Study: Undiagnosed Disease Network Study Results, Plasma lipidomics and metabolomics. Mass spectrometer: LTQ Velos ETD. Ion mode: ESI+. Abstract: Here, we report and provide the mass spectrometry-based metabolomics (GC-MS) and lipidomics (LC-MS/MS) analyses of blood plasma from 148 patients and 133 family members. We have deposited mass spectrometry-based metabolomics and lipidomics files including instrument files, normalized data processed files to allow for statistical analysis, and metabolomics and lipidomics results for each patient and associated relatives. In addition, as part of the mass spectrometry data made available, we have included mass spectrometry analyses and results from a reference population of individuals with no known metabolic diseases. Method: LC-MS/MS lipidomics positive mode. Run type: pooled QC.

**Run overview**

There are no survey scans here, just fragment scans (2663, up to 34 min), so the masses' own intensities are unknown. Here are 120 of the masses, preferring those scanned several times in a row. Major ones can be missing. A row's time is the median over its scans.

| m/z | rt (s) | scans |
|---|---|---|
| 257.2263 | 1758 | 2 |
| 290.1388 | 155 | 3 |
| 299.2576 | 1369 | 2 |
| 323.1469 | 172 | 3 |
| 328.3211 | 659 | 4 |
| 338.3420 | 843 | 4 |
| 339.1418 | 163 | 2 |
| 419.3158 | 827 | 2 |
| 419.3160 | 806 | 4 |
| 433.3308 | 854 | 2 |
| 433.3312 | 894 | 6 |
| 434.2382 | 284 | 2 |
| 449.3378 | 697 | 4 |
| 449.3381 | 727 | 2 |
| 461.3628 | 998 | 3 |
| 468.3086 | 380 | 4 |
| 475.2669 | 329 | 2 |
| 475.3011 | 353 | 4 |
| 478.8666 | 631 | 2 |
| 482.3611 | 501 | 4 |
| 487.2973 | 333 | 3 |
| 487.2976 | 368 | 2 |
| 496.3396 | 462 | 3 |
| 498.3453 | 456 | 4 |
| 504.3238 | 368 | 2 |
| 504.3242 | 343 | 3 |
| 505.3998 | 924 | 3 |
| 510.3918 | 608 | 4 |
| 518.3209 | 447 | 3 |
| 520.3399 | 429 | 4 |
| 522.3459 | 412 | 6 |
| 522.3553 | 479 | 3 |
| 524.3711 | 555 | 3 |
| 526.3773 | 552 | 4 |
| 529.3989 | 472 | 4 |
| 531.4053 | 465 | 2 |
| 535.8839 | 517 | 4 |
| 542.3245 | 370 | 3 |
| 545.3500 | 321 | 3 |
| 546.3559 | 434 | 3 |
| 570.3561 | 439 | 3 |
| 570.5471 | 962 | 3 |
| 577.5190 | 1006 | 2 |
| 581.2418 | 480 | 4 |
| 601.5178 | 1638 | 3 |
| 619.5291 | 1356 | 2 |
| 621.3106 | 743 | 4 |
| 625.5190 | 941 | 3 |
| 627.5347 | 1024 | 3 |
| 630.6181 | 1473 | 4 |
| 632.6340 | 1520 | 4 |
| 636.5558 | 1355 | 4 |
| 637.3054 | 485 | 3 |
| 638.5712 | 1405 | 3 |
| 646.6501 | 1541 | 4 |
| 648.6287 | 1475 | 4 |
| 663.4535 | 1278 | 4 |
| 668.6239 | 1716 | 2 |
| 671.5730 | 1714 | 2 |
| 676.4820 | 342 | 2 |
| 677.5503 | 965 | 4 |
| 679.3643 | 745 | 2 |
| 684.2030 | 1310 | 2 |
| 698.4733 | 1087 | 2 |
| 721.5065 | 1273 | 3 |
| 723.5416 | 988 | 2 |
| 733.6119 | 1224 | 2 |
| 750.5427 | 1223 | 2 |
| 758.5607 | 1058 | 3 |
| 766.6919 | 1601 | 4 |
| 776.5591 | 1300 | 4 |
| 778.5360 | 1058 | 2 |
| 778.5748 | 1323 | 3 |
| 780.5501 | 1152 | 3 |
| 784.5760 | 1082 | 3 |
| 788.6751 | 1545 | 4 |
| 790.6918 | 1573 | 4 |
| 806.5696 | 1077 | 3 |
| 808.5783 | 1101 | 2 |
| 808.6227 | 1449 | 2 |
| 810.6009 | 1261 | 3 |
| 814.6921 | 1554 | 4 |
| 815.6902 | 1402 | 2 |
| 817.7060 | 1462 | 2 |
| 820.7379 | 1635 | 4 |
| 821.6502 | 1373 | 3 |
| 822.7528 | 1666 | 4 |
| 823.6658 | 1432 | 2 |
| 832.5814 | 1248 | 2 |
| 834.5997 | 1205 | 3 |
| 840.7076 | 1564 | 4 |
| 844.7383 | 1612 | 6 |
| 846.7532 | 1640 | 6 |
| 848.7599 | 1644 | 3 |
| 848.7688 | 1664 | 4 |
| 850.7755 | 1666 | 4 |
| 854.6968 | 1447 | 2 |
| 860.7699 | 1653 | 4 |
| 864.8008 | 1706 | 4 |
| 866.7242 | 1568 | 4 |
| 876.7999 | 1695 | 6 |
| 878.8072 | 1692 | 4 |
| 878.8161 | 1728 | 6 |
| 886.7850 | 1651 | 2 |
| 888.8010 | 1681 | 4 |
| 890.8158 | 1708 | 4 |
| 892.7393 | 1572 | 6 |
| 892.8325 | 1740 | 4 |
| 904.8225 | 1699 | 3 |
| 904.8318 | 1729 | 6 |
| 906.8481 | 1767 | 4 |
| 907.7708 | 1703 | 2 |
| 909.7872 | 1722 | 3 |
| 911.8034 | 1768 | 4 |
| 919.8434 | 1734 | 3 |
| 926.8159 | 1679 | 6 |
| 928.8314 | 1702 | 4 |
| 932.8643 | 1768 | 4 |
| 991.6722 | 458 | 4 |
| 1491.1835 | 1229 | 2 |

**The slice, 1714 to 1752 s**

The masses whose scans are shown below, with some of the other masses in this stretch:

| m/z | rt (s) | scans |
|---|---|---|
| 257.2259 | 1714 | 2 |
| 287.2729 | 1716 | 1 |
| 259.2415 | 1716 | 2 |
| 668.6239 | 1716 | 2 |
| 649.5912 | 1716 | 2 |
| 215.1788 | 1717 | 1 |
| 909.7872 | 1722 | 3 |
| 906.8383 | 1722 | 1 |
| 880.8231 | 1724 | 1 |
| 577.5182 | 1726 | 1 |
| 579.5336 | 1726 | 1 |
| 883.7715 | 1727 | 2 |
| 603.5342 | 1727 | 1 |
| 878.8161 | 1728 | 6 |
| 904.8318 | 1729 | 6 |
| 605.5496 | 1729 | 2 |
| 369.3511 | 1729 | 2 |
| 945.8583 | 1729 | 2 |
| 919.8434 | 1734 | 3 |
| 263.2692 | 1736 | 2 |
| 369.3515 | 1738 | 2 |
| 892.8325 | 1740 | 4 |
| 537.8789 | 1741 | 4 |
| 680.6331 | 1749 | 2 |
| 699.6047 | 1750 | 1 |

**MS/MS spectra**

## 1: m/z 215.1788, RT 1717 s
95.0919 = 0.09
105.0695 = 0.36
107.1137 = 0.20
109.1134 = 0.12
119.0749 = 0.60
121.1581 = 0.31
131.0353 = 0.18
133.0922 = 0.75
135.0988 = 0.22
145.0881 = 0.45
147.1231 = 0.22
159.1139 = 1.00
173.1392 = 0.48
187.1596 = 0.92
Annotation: Fragments with one fitting formula: 105.0695 C8H9+. Formula: undetermined. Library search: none.

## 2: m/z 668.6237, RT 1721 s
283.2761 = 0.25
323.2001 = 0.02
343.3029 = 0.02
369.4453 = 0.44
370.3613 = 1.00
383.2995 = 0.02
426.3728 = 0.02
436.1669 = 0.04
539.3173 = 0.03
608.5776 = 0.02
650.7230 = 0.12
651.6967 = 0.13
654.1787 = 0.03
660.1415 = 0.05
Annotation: Best ion formula, uncertain: C45H80NO2+. What was isolated is the M+2 isotope of that ion.

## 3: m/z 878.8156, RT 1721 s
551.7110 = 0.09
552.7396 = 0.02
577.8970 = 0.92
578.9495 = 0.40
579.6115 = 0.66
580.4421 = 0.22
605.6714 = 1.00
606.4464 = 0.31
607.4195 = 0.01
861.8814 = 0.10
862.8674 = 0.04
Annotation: Best ion formula, uncertain: C55H108NO6+. Much of the strong signal is not assigned to this ion.

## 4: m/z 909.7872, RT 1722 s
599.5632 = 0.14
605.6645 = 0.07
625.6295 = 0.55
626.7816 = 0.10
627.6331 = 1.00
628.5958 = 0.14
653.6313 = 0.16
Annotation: The ion is C57H106NaO6+. A better scan would help confirm this.

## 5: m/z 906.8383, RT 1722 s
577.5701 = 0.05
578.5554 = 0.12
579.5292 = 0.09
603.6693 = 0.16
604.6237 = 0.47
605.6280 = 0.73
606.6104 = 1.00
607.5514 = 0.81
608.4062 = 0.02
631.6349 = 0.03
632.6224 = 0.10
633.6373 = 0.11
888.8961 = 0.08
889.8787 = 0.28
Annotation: The ion is C57H110NO6+. What was isolated is the M+2 isotope of that ion.

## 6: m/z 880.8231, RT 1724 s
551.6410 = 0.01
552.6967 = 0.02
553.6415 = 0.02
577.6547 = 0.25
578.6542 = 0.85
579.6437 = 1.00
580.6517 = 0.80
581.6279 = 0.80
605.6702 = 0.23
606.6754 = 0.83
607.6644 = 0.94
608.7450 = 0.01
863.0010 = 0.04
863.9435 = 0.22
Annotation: Best ion formula, uncertain: C55H108NO6+. What was isolated is the M+2 isotope of that ion.

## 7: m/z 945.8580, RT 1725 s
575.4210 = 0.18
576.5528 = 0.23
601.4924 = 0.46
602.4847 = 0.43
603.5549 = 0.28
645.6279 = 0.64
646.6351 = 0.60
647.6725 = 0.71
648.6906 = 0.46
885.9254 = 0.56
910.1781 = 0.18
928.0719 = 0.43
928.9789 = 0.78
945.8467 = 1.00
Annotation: Best ion formula, uncertain: C59H113N2O6+. Another ion of the same compound would help confirm this.

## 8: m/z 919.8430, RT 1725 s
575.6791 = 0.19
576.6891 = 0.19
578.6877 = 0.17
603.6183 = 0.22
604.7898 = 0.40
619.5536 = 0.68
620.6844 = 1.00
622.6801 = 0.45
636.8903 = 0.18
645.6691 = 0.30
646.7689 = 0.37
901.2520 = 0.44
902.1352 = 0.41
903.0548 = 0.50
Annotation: Best ion formula, uncertain: C57H111N2O6+. Another ion of the same compound would help confirm this.

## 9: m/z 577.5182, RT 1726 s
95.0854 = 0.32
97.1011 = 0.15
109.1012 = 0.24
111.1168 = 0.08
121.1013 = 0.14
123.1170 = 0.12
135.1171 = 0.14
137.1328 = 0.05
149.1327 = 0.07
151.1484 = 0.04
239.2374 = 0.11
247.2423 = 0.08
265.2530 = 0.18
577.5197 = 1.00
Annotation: The ion is C37H69O4+. Estimated probability 1.00.
Peak formulas, by exact mass: 95.0854 = C7H11+; 97.1011 = C7H13+; 109.1012 = C8H13+; 111.1168 = C8H15+; 121.1013 = C9H13+; 123.1170 = C9H15+; 135.1171 = C10H15+; 137.1328 = C10H17+; 149.1327 = C11H17+; 151.1484 = C11H19+; 239.2374 = C16H31O+; 247.2423 = C18H31+; 265.2530 = C18H33O+; 577.5197 = precursor

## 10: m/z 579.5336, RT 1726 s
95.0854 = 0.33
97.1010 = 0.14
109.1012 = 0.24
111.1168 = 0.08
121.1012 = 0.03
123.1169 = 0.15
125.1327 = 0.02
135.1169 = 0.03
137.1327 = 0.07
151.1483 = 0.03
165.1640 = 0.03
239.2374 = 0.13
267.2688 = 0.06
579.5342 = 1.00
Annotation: Best ion formula, uncertain: C37H71O4+.
Peak formulas, by exact mass: 95.0854 = C7H11+; 97.1010 = C7H13+; 109.1012 = C8H13+; 111.1168 = C8H15+; 121.1012 = C9H13+; 123.1169 = C9H15+; 125.1327 = C9H17+; 135.1169 = C10H15+; 137.1327 = C10H17+; 151.1483 = C11H19+; 165.1640 = C12H21+; 239.2374 = C16H31O+; 267.2688 = C18H35O+; 579.5342 = precursor

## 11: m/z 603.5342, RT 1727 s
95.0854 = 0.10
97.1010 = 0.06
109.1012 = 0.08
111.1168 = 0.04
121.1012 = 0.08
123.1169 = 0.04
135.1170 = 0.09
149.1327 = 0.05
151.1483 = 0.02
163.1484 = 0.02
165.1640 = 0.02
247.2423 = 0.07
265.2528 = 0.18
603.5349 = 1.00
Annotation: The ion is C39H71O4+. Estimated probability 1.00. Likely class: Glycerolipids.
Peak formulas, by exact mass: 95.0854 = C7H11+; 97.1010 = C7H13+; 109.1012 = C8H13+; 111.1168 = C8H15+; 121.1012 = C9H13+; 123.1169 = C9H15+; 135.1170 = C10H15+; 149.1327 = C11H17+; 151.1483 = C11H19+; 163.1484 = C12H19+; 165.1640 = C12H21+; 247.2423 = C18H31+; 265.2528 = C18H33O+; 603.5349 = precursor

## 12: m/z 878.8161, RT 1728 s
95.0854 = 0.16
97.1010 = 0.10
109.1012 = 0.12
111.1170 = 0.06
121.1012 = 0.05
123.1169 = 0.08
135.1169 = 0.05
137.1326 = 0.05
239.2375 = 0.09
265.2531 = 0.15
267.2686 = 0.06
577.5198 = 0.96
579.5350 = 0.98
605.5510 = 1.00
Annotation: Level 3: TG 52:1 | C55H104O6 | [M+NH4]+.
Peak formulas, by exact mass: 95.0854 = C7H11+; 97.1010 = C7H13+; 109.1012 = C8H13+; 111.1170 = C8H15+; 121.1012 = C9H13+; 123.1169 = C9H15+; 135.1169 = C10H15+; 137.1326 = C10H17+; 239.2375 = C16H31O+; 265.2531 = C18H33O+; 267.2686 = C18H35O+; 577.5198 = C37H69O4+; 579.5350 = C37H71O4+; 605.5510 = C39H73O4+

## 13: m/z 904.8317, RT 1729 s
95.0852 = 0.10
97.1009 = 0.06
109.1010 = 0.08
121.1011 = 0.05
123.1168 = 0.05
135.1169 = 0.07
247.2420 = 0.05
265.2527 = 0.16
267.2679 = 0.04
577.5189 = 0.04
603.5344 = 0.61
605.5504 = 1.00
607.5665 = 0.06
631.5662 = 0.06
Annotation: triacylglycerol; TG 54:2; C57H106O6; [M+NH4]+.
Peak formulas, by exact mass: 95.0852 = C7H11+; 97.1009 = C7H13+; 109.1010 = C8H13+; 121.1011 = C9H13+; 123.1168 = C9H15+; 135.1169 = C10H15+; 247.2420 = C18H31+; 265.2527 = C18H33O+; 267.2679 = C18H35O+; 577.5189 = C37H69O4+; 603.5344 = C39H71O4+; 605.5504 = C39H73O4+; 607.5665 = C39H75O4+; 631.5662 = C41H75O4+

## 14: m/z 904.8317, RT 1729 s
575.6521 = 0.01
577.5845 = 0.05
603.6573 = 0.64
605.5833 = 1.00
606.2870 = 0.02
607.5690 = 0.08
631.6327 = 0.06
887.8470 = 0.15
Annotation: Best ion formula, uncertain: C57H110NO6+. A better scan would help confirm this.

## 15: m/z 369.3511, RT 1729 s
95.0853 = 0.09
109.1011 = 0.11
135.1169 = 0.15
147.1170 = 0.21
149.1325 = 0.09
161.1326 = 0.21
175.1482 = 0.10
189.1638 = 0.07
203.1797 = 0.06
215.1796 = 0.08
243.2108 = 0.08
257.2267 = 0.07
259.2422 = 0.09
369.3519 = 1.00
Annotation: The ion is C27H45+. Estimated probability 1.00. Likely class: Steroids and steroid derivatives.
Peak formulas, by exact mass: 95.0853 = C7H11+; 109.1011 = C8H13+; 135.1169 = C10H15+; 147.1170 = C11H15+; 149.1325 = C11H17+; 161.1326 = C12H17+; 175.1482 = C13H19+; 189.1638 = C14H21+; 203.1797 = C15H23+; 215.1796 = C16H23+; 243.2108 = C18H27+; 257.2267 = C19H29+; 259.2422 = C19H31+; 369.3519 = precursor

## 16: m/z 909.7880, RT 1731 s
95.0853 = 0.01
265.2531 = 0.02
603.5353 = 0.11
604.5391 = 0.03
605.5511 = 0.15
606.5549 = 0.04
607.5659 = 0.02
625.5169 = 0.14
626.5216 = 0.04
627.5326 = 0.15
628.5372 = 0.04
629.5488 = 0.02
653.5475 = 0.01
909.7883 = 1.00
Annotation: Ion C57H106NaO6+, likely [M+Na]+ of C57H106O6; structure open. Estimated probability 0.95.
Peak formulas, by exact mass: 95.0853 = C7H11+; 265.2531 = C18H33O+; 603.5353 = C39H71O4+; 605.5511 = C39H73O4+; 625.5169 = C39H70NaO4+; 653.5475 = C41H74NaO4+; 909.7883 = precursor

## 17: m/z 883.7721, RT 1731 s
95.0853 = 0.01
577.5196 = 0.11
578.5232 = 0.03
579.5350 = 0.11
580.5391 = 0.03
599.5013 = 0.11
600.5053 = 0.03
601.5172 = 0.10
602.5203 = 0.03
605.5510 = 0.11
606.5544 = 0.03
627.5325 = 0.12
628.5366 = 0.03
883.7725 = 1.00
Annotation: Appears at about the same time as scan 12, and the two masses fit one molecule, C55H104O6, as [M+NH4]+ there and [M+Na]+ here. The ion is then C55H104NaO6+.
Peak formulas, by exact mass: 95.0853 = C7H11+; 577.5196 = C37H69O4+; 599.5013 = C37H68NaO4+; 605.5510 = C39H73O4+; 627.5325 = C39H72NaO4+; 883.7725 = precursor

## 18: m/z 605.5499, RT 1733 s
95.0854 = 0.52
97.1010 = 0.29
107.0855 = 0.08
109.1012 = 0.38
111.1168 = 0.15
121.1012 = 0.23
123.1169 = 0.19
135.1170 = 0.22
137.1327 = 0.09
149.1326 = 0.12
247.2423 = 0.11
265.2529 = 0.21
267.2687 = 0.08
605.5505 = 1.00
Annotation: The ion is C39H73O4+. Estimated probability 0.96.
Peak formulas, by exact mass: 95.0854 = C7H11+; 97.1010 = C7H13+; 107.0855 = C8H11+; 109.1012 = C8H13+; 111.1168 = C8H15+; 121.1012 = C9H13+; 123.1169 = C9H15+; 135.1170 = C10H15+; 137.1327 = C10H17+; 149.1326 = C11H17+; 247.2423 = C18H31+; 265.2529 = C18H33O+; 267.2687 = C18H35O+; 605.5505 = precursor

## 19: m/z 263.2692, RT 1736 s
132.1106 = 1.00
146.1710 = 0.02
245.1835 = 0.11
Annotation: Best ion formula, uncertain: C14H35N2O2+. A better scan would help confirm this. Much of the strong signal is not assigned to this ion.

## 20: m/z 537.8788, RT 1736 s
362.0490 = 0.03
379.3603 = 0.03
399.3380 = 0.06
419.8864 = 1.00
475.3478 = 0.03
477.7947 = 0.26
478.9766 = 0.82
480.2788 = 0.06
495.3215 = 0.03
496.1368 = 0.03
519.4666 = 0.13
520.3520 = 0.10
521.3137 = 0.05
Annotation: Likely inorganic or metal-containing ion. A better scan would help confirm this. Estimated probability 0.78.

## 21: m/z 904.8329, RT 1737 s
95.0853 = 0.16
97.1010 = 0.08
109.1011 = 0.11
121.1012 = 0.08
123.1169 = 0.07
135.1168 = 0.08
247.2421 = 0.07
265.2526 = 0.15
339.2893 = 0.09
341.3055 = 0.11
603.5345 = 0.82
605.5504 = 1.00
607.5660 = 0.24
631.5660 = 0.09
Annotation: [M+NH4]+ of TG 54:2, C57H106O6 (rule-based lipid annotation).
Peak formulas, by exact mass: 95.0853 = C7H11+; 97.1010 = C7H13+; 109.1011 = C8H13+; 121.1012 = C9H13+; 123.1169 = C9H15+; 135.1168 = C10H15+; 247.2421 = C18H31+; 265.2526 = C18H33O+; 339.2893 = C21H39O3+; 341.3055 = C21H41O3+; 603.5345 = C39H71O4+; 605.5504 = C39H73O4+; 607.5660 = C39H75O4+; 631.5660 = C41H75O4+

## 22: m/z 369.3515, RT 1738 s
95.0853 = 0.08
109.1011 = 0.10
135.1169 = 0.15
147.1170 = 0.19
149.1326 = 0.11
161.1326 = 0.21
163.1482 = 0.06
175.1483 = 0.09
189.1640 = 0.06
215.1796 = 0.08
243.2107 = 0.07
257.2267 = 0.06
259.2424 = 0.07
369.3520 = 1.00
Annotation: The ion is C27H45+. Estimated probability 1.00.
Peak formulas, by exact mass: 95.0853 = C7H11+; 109.1011 = C8H13+; 135.1169 = C10H15+; 147.1170 = C11H15+; 149.1326 = C11H17+; 161.1326 = C12H17+; 163.1482 = C12H19+; 175.1483 = C13H19+; 189.1640 = C14H21+; 215.1796 = C16H23+; 243.2107 = C18H27+; 257.2267 = C19H29+; 259.2424 = C19H31+; 369.3520 = precursor

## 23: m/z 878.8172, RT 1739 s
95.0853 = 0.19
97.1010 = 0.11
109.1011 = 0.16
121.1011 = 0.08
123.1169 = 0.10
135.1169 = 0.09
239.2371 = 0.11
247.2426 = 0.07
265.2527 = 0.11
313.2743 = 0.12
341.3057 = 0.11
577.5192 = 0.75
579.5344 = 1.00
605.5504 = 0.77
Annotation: [M+NH4]+ of TG 52:1, C55H104O6 (rule-based lipid annotation).
Peak formulas, by exact mass: 95.0853 = C7H11+; 97.1010 = C7H13+; 109.1011 = C8H13+; 121.1011 = C9H13+; 123.1169 = C9H15+; 135.1169 = C10H15+; 239.2371 = C16H31O+; 247.2426 = C18H31+; 265.2527 = C18H33O+; 313.2743 = C19H37O3+; 341.3057 = C21H41O3+; 577.5192 = C37H69O4+; 579.5344 = C37H71O4+; 605.5504 = C39H73O4+

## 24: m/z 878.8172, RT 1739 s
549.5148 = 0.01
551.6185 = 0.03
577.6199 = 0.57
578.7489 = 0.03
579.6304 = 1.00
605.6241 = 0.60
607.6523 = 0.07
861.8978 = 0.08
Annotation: The ion is C55H108NO6+. Estimated probability 0.96.
Peak formulas, by exact mass: 605.6241 = C41H81O2+

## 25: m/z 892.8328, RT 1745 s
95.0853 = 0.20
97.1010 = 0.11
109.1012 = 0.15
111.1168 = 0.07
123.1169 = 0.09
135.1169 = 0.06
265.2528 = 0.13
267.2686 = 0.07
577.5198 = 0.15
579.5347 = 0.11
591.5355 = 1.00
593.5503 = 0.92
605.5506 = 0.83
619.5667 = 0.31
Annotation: [M+NH4]+ of TG 53:1, C56H106O6 (rule-based lipid annotation). Only the total of carbons and double bonds is known.
Peak formulas, by exact mass: 95.0853 = C7H11+; 97.1010 = C7H13+; 109.1012 = C8H13+; 111.1168 = C8H15+; 123.1169 = C9H15+; 135.1169 = C10H15+; 265.2528 = C18H33O+; 267.2686 = C18H35O+; 577.5198 = C37H69O4+; 579.5347 = C37H71O4+; 591.5355 = C38H71O4+; 593.5503 = C38H73O4+; 605.5506 = C39H73O4+; 619.5667 = C40H75O4+

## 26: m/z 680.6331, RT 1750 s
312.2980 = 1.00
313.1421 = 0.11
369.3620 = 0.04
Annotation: Best ion formula, uncertain: C46H82NO2+. A better scan would help confirm this. Much of the strong signal is not assigned to this ion.

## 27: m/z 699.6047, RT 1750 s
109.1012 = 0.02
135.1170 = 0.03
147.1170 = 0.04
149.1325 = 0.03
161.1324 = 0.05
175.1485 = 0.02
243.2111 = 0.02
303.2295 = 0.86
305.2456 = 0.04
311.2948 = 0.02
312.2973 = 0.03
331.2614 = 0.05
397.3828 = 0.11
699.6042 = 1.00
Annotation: [M+Na]+ of C47H80O2; a weak lead is SE 29:1/18:2, CCCCCC=CCC=CCCCCCCCC(=O)OC1CCC2(C)C(=CCC3C2CCC2(C)C(C(C)CCC(CC)C(C)C)CCC32)C1 or something close to it. Estimated probability 0.59. Likely class: Steroids and steroid derivatives.
Peak formulas, by exact mass: 147.1170 = C11H15+; 161.1324 = C12H17+; 303.2295 = C18H32NaO2+; 305.2456 = C18H34NaO2+; 331.2614 = C20H36NaO2+; 397.3828 = C29H49+; 699.6042 = precursor

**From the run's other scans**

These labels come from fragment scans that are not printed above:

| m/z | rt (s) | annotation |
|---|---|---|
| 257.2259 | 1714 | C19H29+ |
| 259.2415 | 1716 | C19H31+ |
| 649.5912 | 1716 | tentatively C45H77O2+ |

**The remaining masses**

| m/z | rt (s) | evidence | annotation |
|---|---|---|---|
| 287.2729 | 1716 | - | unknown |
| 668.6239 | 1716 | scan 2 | perhaps an isotope peak of C45H80NO2+ |
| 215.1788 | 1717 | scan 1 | unknown |
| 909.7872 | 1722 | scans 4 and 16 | probably C57H106O6 [M+Na]+ |
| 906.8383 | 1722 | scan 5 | perhaps an isotope peak of C57H110NO6+ |
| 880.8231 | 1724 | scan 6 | perhaps an isotope peak of C55H108NO6+ |
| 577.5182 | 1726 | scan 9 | C37H69O4+ |
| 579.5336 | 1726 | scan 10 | tentatively C37H71O4+ |
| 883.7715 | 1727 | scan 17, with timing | probably [M+Na]+ of the molecule that gives 878.8161 (TG 52:1) |
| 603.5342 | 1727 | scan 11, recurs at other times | C39H71O4+ (perhaps background, or a peak's tail) |
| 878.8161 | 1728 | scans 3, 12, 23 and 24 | TG 52:1, C55H104O6 [M+NH4]+ |
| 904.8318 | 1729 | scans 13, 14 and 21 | TG 54:2, C57H106O6 [M+NH4]+ |
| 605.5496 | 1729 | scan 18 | C39H73O4+ |
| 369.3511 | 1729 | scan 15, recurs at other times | C27H45+ (perhaps background, or a peak's tail) |
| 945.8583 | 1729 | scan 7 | tentatively C59H113N2O6+ |
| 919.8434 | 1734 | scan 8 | tentatively C57H111N2O6+ |
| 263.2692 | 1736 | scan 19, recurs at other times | tentatively C14H35N2O2+ (the spectrum may be mixed) (perhaps background, or a peak's tail) |
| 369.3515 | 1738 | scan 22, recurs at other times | C27H45+ (perhaps background, or a peak's tail) |
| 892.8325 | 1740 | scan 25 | TG 53:1, C56H106O6 [M+NH4]+ |
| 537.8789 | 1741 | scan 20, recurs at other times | probably an inorganic or metal-containing ion (perhaps background, or a peak's tail) |
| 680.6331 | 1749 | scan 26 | tentatively C46H82NO2+ (the spectrum may be mixed) |
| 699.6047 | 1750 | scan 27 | tentatively SE 29:1/18:2 or an isomer, C47H80O2 [M+Na]+ |

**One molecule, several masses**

- At 1728 s, 2 masses probably come from one molecule, TG 52:1 (C55H104O6): 878.8161 [M+NH4]+ and 883.7715 [M+Na]+.